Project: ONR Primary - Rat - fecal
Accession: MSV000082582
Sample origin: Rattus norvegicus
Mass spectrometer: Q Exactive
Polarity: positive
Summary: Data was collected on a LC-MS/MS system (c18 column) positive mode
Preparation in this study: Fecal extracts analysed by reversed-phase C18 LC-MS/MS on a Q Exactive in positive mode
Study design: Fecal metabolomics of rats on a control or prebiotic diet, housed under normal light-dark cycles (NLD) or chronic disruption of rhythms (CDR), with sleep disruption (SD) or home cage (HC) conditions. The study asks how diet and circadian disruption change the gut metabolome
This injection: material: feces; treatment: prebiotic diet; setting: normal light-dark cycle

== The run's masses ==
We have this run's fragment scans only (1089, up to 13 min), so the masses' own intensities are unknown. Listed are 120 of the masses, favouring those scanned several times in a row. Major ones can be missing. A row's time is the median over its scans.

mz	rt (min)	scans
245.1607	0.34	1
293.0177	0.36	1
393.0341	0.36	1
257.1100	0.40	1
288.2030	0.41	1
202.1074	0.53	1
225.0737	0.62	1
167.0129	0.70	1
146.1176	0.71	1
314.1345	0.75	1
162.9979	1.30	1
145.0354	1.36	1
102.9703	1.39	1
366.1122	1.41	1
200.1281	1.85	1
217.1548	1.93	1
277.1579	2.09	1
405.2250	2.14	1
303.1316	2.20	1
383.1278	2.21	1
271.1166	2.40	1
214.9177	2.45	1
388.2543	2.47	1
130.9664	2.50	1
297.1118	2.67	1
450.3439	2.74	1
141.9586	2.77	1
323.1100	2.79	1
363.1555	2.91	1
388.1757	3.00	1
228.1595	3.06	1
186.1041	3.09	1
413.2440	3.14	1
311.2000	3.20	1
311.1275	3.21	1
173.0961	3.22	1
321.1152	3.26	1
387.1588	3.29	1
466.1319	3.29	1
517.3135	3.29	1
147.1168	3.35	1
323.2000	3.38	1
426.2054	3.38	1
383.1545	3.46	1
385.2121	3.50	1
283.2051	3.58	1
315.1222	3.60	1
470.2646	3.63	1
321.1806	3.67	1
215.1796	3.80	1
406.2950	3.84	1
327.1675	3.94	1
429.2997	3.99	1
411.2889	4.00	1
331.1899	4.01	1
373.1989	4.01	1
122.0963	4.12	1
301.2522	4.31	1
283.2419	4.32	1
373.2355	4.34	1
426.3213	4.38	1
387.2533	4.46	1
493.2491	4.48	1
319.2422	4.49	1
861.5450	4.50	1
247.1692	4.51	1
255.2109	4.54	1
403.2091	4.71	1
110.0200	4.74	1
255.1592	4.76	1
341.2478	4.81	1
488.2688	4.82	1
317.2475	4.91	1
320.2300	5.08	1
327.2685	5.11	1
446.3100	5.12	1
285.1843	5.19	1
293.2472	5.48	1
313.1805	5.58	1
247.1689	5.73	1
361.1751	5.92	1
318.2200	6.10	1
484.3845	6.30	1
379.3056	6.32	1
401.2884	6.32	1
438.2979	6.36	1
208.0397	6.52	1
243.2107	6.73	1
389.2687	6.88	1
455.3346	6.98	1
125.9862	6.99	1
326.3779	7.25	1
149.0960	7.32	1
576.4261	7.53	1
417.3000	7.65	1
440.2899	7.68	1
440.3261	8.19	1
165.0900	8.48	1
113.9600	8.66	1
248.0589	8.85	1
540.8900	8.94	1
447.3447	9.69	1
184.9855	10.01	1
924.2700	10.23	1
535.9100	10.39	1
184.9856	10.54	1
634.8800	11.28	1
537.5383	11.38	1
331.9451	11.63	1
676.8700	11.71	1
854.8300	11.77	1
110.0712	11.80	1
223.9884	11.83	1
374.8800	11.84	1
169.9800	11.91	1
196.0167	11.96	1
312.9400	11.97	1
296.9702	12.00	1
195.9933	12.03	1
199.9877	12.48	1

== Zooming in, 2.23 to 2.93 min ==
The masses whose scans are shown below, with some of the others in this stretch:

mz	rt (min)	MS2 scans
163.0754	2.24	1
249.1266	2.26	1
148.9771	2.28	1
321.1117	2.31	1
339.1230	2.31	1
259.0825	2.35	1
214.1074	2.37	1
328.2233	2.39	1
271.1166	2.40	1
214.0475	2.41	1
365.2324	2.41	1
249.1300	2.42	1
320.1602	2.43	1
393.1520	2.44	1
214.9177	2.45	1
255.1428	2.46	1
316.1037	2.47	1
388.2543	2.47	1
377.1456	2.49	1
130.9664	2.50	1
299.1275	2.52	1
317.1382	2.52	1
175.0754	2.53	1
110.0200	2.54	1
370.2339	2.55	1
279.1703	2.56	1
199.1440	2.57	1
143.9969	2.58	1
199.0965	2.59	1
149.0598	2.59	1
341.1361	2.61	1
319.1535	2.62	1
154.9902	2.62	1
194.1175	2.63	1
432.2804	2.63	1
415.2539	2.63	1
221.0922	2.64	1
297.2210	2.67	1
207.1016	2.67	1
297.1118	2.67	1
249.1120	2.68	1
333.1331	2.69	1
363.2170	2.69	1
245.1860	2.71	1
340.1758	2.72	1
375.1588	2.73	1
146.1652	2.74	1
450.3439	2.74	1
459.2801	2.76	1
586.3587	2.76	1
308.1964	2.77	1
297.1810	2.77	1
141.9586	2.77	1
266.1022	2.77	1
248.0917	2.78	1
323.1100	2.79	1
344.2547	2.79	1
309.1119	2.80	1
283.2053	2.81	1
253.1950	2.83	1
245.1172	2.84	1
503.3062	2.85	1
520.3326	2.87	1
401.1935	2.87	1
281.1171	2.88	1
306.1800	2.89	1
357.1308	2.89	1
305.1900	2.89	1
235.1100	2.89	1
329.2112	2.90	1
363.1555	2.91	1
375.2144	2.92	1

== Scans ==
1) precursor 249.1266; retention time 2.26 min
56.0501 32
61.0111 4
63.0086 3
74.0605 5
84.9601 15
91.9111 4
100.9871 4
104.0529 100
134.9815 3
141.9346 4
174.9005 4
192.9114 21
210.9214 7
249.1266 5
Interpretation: [M+H]+ of C10H20N2O3S; a weak lead is met-val, CSCCC(N)C(=O)NC(C(=O)O)C(C)C or something close to it. (p = 0.60). Class: Carboxylic acids and derivatives.
Chance of each structure for C10H20N2O3S [M+H]+:
  met-val, CSCCC(N)C(=O)NC(C(=O)O)C(C)C, p=22%
  other, p=78%
Peaks:
  56.0501: C3H6N+
  74.0605: C3H8NO+
  104.0529: C4H10NS+
  249.1266: C10H21N2O3S+ (precursor)

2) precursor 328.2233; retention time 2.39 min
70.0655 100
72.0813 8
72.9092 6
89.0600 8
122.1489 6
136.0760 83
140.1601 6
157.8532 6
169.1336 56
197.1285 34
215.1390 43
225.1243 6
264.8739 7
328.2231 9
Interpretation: Likely formula C16H29N3O4 ([M+H]+, ion C16H30N3O4+). (p = 0.98).
Chance of each structure for C16H29N3O4 [M+H]+:
  Pro-Val-Ile, CCC(C)C(NC(=O)C(NC(=O)C1CCCN1)C(C)C)C(=O)O, p=8%
  Diprotin B, CC(C)CC(NC(=O)C1CCCN1C(=O)C(N)C(C)C)C(=O)O, p=5%
  other, p=87%
Peaks:
  70.0655: C4H8N+
  72.0813: C4H10N+
  136.0760: C8H10NO+
  169.1336: C9H17N2O+
  197.1285: C10H17N2O2+
  215.1390: C10H19N2O3+
  225.1243: C11H17N2O3+
  328.2231: C16H30N3O4+ (precursor)

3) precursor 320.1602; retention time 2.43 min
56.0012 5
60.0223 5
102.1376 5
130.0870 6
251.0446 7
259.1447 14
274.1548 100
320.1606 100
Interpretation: Tentative composition C16H22N3O4+. (p = 0.65).
Peaks:
  130.0870: C6H12NO2+
  259.1447: C15H19N2O2+ (CH3NO2 lost)
  274.1548: C15H20N3O2+ (CH2O2 lost)
  320.1606: C16H22N3O4+ (precursor)

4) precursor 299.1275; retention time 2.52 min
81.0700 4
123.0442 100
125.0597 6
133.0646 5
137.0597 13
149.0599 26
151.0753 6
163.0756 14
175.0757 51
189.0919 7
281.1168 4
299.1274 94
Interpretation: The ion is C18H19O4+. (p = 1.00).
Peaks:
  123.0442: C7H7O2+
  125.0597: C7H9O2+
  133.0646: C9H9O+
  137.0597: C8H9O2+
  149.0599: C9H9O2+
  151.0753: C9H11O2+
  163.0756: C10H11O2+
  175.0757: C11H11O2+
  189.0919: C12H13O2+
  299.1274: C18H19O4+ (precursor)

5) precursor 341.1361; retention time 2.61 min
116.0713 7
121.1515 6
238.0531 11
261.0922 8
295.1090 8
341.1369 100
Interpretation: Tentative composition C18H22NaO5+.

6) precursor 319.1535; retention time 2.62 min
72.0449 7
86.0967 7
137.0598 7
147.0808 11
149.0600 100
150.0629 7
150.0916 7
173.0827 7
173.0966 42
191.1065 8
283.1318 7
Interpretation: Tentative composition C18H23O5+. This ion alone may not settle the call. (p = 0.54).
Peaks:
  137.0598: C8H9O2+
  147.0808: C10H11O+
  149.0600: C9H9O2+
  173.0966: C12H13O+
  191.1065: C12H15O2+

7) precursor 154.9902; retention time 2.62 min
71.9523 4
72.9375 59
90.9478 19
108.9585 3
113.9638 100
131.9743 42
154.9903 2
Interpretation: Reads as inorganic or metal-containing ion. (p = 0.80)

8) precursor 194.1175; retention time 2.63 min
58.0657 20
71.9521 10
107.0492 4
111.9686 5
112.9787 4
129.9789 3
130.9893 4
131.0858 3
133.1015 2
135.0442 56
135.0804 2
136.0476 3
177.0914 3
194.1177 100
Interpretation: Likely formula C11H16NO2 ([M]+, ion C11H16NO2+). (p = 0.80).
Chance of each structure for C11H16NO2 [M]+:
  (4-carboxyphenyl)methyl-trimethylazanium, C[N+](C)(C)Cc1ccc(C(=O)O)cc1, p=48%
  (3-carboxyphenyl)methyl-trimethylazanium, C[N+](C)(C)Cc1cccc(C(=O)O)c1, p=3%
  other, p=49%
Peaks:
  58.0657: C3H8N+
  107.0492: C7H7O+ (C4H9NO lost)
  131.0858: C10H11+ (CH5NO2 lost)
  135.0442: C8H7O2+ (C3H9N lost)
  177.0914: C11H13O2+ (NH3 lost)
  194.1177: C11H16NO2+ (precursor)

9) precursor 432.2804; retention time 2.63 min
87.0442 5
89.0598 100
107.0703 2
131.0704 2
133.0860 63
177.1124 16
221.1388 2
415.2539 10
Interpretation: Likely Nonaethylene glycol, OCCOCCOCCOCCOCCOCCOCCOCCOCCO (C18H38O10, [M+NH4]+). (p = 0.88). Class: Organooxygen compounds.
Chance of each structure for C18H38O10 [M+NH4]+:
  Nonaethylene glycol, OCCOCCOCCOCCOCCOCCOCCOCCOCCO, p=88%
  other, p=12%
Peaks:
  87.0442: C4H7O2+
  89.0598: C4H9O2+ from *CCOCCO
  133.0860: C6H13O3+ from *CCOCCOCCO
  177.1124: C8H17O4+ from *CCOCCOCCOCCO
  415.2539: C18H39O10+ (NH3 lost)

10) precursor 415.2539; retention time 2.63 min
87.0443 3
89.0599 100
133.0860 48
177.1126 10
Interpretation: Comes out with scan 9, and the two masses fit one molecule, C18H38O10, as [M+NH4]+ there and [M+H]+ here. C18H38O10, seen as [M+H]+; assigned to Nonaethylene glycol, OCCOCCOCCOCCOCCOCCOCCOCCOCCO. (p = 0.92). Class: Organooxygen compounds.
Chance of each structure for C18H38O10 [M+H]+:
  Nonaethylene glycol, OCCOCCOCCOCCOCCOCCOCCOCCOCCO, p=92%
  other, p=8%
Peaks:
  89.0599: C4H9O2+ from *CCOCCO
  133.0860: C6H13O3+ from *CCOCCOCCO
  177.1126: C8H17O4+ from *CCOCCOCCOCCO

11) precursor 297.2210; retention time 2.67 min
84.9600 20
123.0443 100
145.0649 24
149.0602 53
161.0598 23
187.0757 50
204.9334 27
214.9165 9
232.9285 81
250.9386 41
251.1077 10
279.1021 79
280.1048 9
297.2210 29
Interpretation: Tentative composition C21H29O+. This scan alone may not settle the call. Some main peaks are unassigned, so the spectrum may be mixed.

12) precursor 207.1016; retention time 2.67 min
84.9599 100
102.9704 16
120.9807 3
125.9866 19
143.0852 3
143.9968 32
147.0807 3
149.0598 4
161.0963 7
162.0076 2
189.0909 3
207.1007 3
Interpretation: Likely calcium adduct ion: CaC6H19N2O3+. (p = 0.75)

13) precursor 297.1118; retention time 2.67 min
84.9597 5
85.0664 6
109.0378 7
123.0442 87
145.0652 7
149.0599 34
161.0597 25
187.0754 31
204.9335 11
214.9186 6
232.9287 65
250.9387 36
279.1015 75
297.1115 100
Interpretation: Likely formula C18H16O4 ([M+H]+, ion C18H17O4+). (p = 0.71).
Peaks:
  123.0442: C7H7O2+
  145.0652: C10H9O+
  149.0599: C9H9O2+
  161.0597: C10H9O2+
  187.0754: C12H11O2+
  279.1015: C18H15O3+ (H2O lost)
  297.1115: C18H17O4+ (precursor)

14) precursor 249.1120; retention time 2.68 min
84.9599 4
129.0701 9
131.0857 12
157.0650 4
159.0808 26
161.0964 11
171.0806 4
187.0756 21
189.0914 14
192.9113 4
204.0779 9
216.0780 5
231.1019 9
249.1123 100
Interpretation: The ion is C14H17O4+. (p = 1.00).
Peaks:
  129.0701: C10H9+
  131.0857: C10H11+
  157.0650: C11H9O+ (C3H8O3 lost)
  159.0808: C11H11O+ (C3H6O3 lost)
  161.0964: C11H13O+ (C3H4O3 lost)
  171.0806: C12H11O+ (C2H6O3 lost)
  187.0756: C12H11O2+ (C2H6O2 lost)
  189.0914: C12H13O2+ (C2H4O2 lost)
  204.0779: C12H12O3+•
  216.0780: C13H12O3+•
  231.1019: C14H15O3+ (H2O lost)
  249.1123: C14H17O4+ (precursor)

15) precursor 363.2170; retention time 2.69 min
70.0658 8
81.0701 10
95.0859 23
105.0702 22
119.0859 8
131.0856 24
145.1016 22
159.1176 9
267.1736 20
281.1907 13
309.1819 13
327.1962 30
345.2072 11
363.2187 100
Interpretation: Losses from the precursor: H2O to 345.2072, 2 H2O to 327.1962. By mass alone: 159.1176 C12H15+, 145.1016 C11H13+, 131.0856 C10H11+, 119.0859 C9H11+, 105.0702 C8H9+, 95.0859 C7H11+, 81.0701 C6H9+, 70.0658 C4H8N+.

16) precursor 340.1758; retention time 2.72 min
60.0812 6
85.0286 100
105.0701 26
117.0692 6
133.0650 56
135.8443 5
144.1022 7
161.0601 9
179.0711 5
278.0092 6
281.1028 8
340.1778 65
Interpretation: The ion is C17H26NO6+. (p = 1.00). Class: Fatty Acyls.
Peaks:
  60.0812: C3H10N+
  85.0286: C4H5O2+
  105.0701: C8H9+
  117.0692: C9H9+
  133.0650: C9H9O+
  144.1022: C7H14NO2+
  161.0601: C10H9O2+
  179.0711: C10H11O3+
  281.1028: C14H17O6+ (C3H9N lost)
  340.1778: C17H26NO6+ (precursor)

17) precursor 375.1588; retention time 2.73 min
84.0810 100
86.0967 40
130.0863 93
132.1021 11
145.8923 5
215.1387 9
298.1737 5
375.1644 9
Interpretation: Tentative composition C16H27N2O6S+. This ion alone may not settle the call. (p = 0.52).
Peaks:
  84.0810: C5H10N+
  86.0967: C5H12N+
  130.0863: C6H12NO2+
  132.1021: C6H14NO2+
  215.1387: C10H19N2O3+

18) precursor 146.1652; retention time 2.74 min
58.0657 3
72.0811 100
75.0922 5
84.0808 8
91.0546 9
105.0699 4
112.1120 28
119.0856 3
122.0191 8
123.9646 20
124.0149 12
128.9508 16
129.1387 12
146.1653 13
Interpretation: Likely spermidine, NCCCCNCCCN (C7H19N3, [M+H]+). (p = 0.88). Class: Organonitrogen compounds.
Chance of each structure for C7H19N3 [M+H]+:
  spermidine, NCCCCNCCCN, p=88%
  other, p=12%
Peaks:
  72.0811: C4H10N+ from *CCCCN
  75.0922: C3H11N2+ (C4H9N lost)
  129.1387: C7H17N2+ (NH3 lost)
  146.1653: C7H20N3+ (precursor)

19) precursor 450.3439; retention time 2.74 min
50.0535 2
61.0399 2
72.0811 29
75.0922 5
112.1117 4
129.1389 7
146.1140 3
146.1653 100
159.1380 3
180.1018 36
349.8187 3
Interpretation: Ranked ion formulas (unconfirmed): C24H44N5O3+, score 0.66. The first would be C24H43N5O3 as [M+H]+. If C24H44N5O3+: assigned ions: 180.1018 C10H14NO2+, 146.1653 C7H20N3+, 129.1389 C7H17N2+, 75.0922 C3H11N2+, 72.0811 C4H10N+.

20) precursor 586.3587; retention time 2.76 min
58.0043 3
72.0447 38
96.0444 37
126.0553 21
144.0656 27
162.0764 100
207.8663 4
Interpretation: Ranked ion formulas (unconfirmed): C30H52NO10+, score 0.79. If C30H52NO10+: peaks explained: 162.0764 C6H12NO4+, 144.0656 C6H10NO3+, 126.0553 C6H8NO2+, 96.0444 C5H6NO+, 72.0447 C3H6NO+.

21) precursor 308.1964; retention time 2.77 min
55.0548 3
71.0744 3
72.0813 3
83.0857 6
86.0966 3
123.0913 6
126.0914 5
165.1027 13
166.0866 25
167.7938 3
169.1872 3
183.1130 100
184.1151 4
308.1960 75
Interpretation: Tentative composition C16H26N3O3+. (p = 0.66).
Peaks:
  83.0857: C6H11+
  123.0913: C7H11N2+
  126.0914: C7H12NO+
  165.1027: C9H13N2O+
  166.0866: C9H12NO2+
  183.1130: C9H15N2O2+
  308.1960: C16H26N3O3+ (precursor)

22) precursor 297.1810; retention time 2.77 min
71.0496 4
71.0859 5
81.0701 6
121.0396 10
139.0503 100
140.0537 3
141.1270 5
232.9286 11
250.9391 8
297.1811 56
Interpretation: Tentative composition C15H25N2O4+. This ion alone may not settle the call. (p = 0.54).
Peaks:
  71.0859: C5H11+
  81.0701: C6H9+
  121.0396: C6H5N2O+
  139.0503: C6H7N2O2+
  141.1270: C9H17O+
  297.1811: C15H25N2O4+ (precursor)

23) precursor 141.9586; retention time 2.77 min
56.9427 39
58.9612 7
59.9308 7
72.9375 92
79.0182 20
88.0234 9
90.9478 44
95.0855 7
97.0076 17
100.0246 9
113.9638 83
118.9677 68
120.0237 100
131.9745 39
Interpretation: Reads as inorganic or metal-containing ion. (p = 0.80)

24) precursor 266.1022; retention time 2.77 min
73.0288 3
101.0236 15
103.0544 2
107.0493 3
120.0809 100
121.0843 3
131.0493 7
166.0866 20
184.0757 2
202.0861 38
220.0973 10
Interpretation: Likely N-succinyl-phenylalanine, O=C(O)CCC(=O)NC(Cc1ccccc1)C(=O)O (C13H15NO5, [M+H]+). (p = 0.74). Class: Carboxylic acids and derivatives.
Chance of each structure for C13H15NO5 [M+H]+:
  N-succinyl-phenylalanine, O=C(O)CCC(=O)NC(Cc1ccccc1)C(=O)O, p=74%
  other, p=26%
Peaks:
  101.0236: C4H5O3+ from *C(=O)CCC(=O)O
  120.0809: C8H10N+ phenylalanine immonium
  131.0493: C9H7O+
  166.0866: C9H12NO2+ from *NC(Cc1ccccc1)C(=O)O
  202.0861: C12H12NO2+ (CH2O2 + H2O lost)
  220.0973: C12H14NO3+ (CH2O2 lost)

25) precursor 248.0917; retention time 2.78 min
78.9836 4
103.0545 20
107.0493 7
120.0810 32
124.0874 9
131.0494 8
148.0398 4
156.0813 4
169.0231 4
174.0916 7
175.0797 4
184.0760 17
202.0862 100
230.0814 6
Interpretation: Appears at about the same time as scan 24, and together they fit one molecule, C13H15NO5, as [M+H]+ there and [M+H-H2O]+ here. Tentatively N-succinyl-phenylalanine, O=C(O)CCC(=O)NC(Cc1ccccc1)C(=O)O (C13H15NO5, [M+H-H2O]+). (p = 0.52).
Chance of each structure:
  N-succinyl-phenylalanine, O=C(O)CCC(=O)NC(Cc1ccccc1)C(=O)O as [M+H-H2O]+, p=52%
  2-(2,5-dioxopyrrolidin-1-yl)-3-phenylpropanoic acid, O=C(O)C(Cc1ccccc1)N1C(=O)CCC1=O as [M+H]+, p=10%
  other, p=38%
Peaks:
  103.0545: C8H7+
  107.0493: C7H7O+
  120.0810: C8H10N+
  131.0494: C9H7O+
  148.0398: C8H6NO2+
  156.0813: C11H10N+ (C2H4O4 lost)
  174.0916: C11H12NO+ (C2H2O3 lost)
  184.0760: C12H10NO+ (CH2O2 + H2O lost)
  202.0862: C12H12NO2+ (CH2O2 lost)
  230.0814: C13H12NO3+ (H2O lost)

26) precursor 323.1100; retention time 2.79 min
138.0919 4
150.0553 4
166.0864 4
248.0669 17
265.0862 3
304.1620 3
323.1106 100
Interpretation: Tentative composition C14H20NaO7+. This ion alone may not settle the call.

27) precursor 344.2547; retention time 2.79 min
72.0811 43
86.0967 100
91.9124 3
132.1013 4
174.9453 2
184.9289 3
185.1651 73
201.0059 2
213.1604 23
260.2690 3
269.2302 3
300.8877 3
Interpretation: Likely formula C17H33N3O4 ([M+H]+, ion C17H34N3O4+). (p = 0.98). Class: Polypeptides.
Chance of each structure for C17H33N3O4 [M+H]+:
  Val-Ile-Ile, CCC(C)C(NC(=O)C(NC(=O)C(N)C(C)C)C(C)CC)C(=O)O, p=6%
  Val-Ile-Leu, CCC(C)C(NC(=O)C(N)C(C)C)C(=O)NC(CC(C)C)C(=O)O, p=4%
  Val-Leu-Ile, CCC(C)C(NC(=O)C(CC(C)C)NC(=O)C(N)C(C)C)C(=O)O, p=3%
  other, p=87%
Peaks:
  72.0811: C4H10N+
  86.0967: C5H12N+
  185.1651: C10H21N2O+
  213.1604: C11H21N2O2+

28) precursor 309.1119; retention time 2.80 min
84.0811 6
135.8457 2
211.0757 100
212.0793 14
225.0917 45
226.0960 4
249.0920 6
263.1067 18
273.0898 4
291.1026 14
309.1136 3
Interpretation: The ion is C19H17O4+. (p = 1.00).
Peaks:
  211.0757: C14H11O2+ (C5H6O2 lost)
  225.0917: C15H13O2+ (C4H4O2 lost)
  249.0920: C17H13O2+ (C2H4O2 lost)
  263.1067: C18H15O2+ (CH2O2 lost)
  291.1026: C19H15O3+ (H2O lost)
  309.1136: C19H17O4+ (precursor)

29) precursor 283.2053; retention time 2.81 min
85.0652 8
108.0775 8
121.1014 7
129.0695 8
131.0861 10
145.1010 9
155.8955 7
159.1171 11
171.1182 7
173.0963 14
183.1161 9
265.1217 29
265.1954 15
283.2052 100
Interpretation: Tentative composition C20H27O+. (p = 0.89).
Chance of each structure for C20H26O [M+H]+:
  C=C1C=C2C=CC3C4CCC(=O)C4(C)CCC3C2(C)CC1, p=10%
  other, p=90%
Peaks:
  85.0652: C5H9O+
  121.1014: C9H13+
  129.0695: C10H9+
  131.0861: C10H11+
  145.1010: C11H13+
  159.1171: C12H15+
  173.0963: C12H13O+
  265.1954: C20H25+ (H2O lost)
  283.2052: C20H27O+ (precursor)

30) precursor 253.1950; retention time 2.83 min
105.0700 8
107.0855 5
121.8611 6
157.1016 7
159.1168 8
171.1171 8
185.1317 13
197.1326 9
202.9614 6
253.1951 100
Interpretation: Tentatively Dehydroepiandrosterone, CC12CCC3C(CC=C4CC(O)CCC43C)C1CCC2=O (C19H28O2, [M+H-2H2O]+). (p = 0.60). Class: Steroids and steroid derivatives.
Chance of each structure for C19H28O2 [M+H-2H2O]+:
  Dehydroepiandrosterone, CC12CCC3C(CC=C4CC(O)CCC43C)C1CCC2=O, p=60%
  other, p=40%
Peaks:
  105.0700: C8H9+
  107.0855: C8H11+
  157.1016: C12H13+ (C7H12 lost)
  159.1168: C12H15+ (C7H10 lost)
  171.1171: C13H15+ (C6H10 lost)
  185.1317: C14H17+ (C5H8 lost)
  197.1326: C15H17+ (C4H8 lost)
  253.1951: C19H25+ (precursor)

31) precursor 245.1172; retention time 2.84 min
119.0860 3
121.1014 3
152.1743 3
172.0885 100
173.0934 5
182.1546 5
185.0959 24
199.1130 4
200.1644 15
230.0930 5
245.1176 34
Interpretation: Likely formula C15H16O3 ([M+H]+, ion C15H17O3+). (p = 0.89).
Peaks:
  172.0885: C12H12O+•
  185.0959: C13H13O+ (C2H4O2 lost)
  245.1176: C15H17O3+ (precursor)

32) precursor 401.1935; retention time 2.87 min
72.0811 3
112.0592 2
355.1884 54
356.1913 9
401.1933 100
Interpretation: The ion is C21H30NaO6+. (p = 0.96).
Chance of each structure for C21H30O6 [M+Na]+:
  CC1CC2C(=O)C(C)(C)C(OC=O)CCC2(O)C1(C)CCC1=CC(=O)OC1, p=27%
  other, p=73%
Peaks:
  355.1884: C20H28NaO4+ (CH2O2 lost)
  401.1933: C21H30NaO6+ (precursor)

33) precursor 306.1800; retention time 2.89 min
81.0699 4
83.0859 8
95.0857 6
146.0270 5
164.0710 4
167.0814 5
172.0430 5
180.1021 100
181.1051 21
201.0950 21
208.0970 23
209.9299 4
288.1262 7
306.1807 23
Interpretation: Tentative composition C16H24N3O3+. This scan alone may not settle the call. (p = 0.77).
Peaks:
  81.0699: C6H9+
  83.0859: C6H11+
  95.0857: C7H11+
  164.0710: C9H10NO2+
  167.0814: C8H11N2O2+
  180.1021: C10H14NO2+
  208.0970: C11H14NO3+ (C5H10N2 lost)
  306.1807: C16H24N3O3+ (precursor)

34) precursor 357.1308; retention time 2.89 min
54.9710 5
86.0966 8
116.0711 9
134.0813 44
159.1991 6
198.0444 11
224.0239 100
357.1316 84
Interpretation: By mass alone: 134.0813 C5H12NO3+, 116.0711 C5H10NO2+, 86.0966 C5H12N+.

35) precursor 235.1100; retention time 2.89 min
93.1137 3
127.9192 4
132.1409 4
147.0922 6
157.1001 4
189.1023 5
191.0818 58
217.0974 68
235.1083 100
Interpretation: Likely formula C12H14N2O3 ([M+H]+, ion C12H15N2O3+). (p = 0.86).
Peaks:
  147.0922: C9H11N2+ (C3H4O3 lost)
  189.1023: C11H13N2O+ (CH2O2 lost)
  191.0818: C10H11N2O2+ (C2H4O lost)
  217.0974: C12H13N2O2+ (H2O lost)
  235.1083: C12H15N2O3+ (precursor)

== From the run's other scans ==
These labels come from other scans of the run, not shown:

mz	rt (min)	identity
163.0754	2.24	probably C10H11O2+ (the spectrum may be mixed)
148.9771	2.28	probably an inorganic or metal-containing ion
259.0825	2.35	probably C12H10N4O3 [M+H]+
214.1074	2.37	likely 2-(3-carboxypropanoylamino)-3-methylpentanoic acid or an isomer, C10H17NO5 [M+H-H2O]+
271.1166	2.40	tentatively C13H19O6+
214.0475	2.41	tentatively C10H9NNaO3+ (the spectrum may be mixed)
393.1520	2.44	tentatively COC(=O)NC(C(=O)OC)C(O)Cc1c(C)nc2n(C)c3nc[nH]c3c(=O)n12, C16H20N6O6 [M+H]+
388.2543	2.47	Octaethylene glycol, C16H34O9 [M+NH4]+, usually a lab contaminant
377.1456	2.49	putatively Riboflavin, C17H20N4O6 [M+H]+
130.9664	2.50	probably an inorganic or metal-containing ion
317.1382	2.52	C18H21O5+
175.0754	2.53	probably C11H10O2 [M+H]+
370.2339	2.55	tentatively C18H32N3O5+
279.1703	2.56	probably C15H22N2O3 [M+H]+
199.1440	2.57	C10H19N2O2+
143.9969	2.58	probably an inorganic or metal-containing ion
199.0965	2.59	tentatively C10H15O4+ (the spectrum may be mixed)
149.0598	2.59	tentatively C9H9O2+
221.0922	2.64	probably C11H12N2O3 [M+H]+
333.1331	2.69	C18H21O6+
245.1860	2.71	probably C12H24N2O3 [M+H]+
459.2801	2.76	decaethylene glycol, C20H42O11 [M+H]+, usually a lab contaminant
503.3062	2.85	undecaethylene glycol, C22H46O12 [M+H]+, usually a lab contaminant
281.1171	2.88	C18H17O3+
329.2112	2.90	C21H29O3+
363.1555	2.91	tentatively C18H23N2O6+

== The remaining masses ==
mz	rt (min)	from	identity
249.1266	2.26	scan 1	tentatively met-val or an isomer, C10H20N2O3S [M+H]+
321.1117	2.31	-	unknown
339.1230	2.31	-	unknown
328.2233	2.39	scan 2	probably C16H29N3O4 [M+H]+
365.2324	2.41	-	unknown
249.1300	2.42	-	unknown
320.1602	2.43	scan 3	tentatively C16H22N3O4+
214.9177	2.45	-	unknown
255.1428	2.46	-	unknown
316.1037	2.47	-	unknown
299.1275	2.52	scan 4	C18H19O4+
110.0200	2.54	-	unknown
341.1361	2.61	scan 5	tentatively C18H22NaO5+
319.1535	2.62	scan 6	tentatively C18H23O5+
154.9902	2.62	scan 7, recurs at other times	probably an inorganic or metal-containing ion (perhaps background, or a peak's tail)
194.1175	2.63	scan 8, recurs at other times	probably C11H16NO2 [M]+ (perhaps background, or a peak's tail)
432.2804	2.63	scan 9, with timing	probably [M+NH4]+ of the molecule that gives 415.2539 (Nonaethylene glycol), usually a lab contaminant
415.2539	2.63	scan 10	Nonaethylene glycol, C18H38O10 [M+H]+, usually a lab contaminant
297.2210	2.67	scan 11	tentatively C21H29O+ (the spectrum may be mixed)
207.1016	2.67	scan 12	probably a calcium adduct ion
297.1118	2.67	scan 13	probably C18H16O4 [M+H]+
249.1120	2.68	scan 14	C14H17O4+
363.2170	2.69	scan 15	unknown
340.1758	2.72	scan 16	C17H26NO6+
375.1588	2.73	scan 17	tentatively C16H27N2O6S+
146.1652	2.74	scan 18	likely spermidine, C7H19N3 [M+H]+
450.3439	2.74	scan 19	unknown
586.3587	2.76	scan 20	unknown
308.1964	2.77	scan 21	tentatively C16H26N3O3+
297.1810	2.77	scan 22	tentatively C15H25N2O4+
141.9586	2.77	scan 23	probably an inorganic or metal-containing ion
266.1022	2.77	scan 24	likely N-succinyl-phenylalanine, C13H15NO5 [M+H]+
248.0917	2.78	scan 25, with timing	probably [M+H-H2O]+ of the molecule that gives 266.1022 (likely N-succinyl-phenylalanine)
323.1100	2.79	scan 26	tentatively C14H20NaO7+
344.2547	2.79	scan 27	probably C17H33N3O4 [M+H]+
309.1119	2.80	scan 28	C19H17O4+
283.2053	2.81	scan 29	tentatively C20H27O+
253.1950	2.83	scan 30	tentatively Dehydroepiandrosterone, C19H28O2 [M+H-2H2O]+
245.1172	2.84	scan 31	probably C15H16O3 [M+H]+
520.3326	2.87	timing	probably [M+NH4]+ of the molecule that gives 503.3062 (undecaethylene glycol), usually a lab contaminant
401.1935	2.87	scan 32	C21H30NaO6+
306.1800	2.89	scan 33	tentatively C16H24N3O3+
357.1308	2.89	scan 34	unknown
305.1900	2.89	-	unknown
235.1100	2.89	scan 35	probably C12H14N2O3 [M+H]+
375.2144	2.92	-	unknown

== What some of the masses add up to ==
- At 2.63 min, 2 masses probably come from one molecule, Nonaethylene glycol (C18H38O10), usually a lab contaminant: 415.2539 [M+H]+ and 432.2804 [M+NH4]+.
- At 2.77 min, 2 masses probably come from one molecule, likely N-succinyl-phenylalanine (C13H15NO5): 266.1022 [M+H]+ and 248.0917 [M+H-H2O]+.
- At 2.85 min, 2 masses probably come from one molecule, undecaethylene glycol (C22H46O12), usually a lab contaminant: 503.3062 [M+H]+ and 520.3326 [M+NH4]+.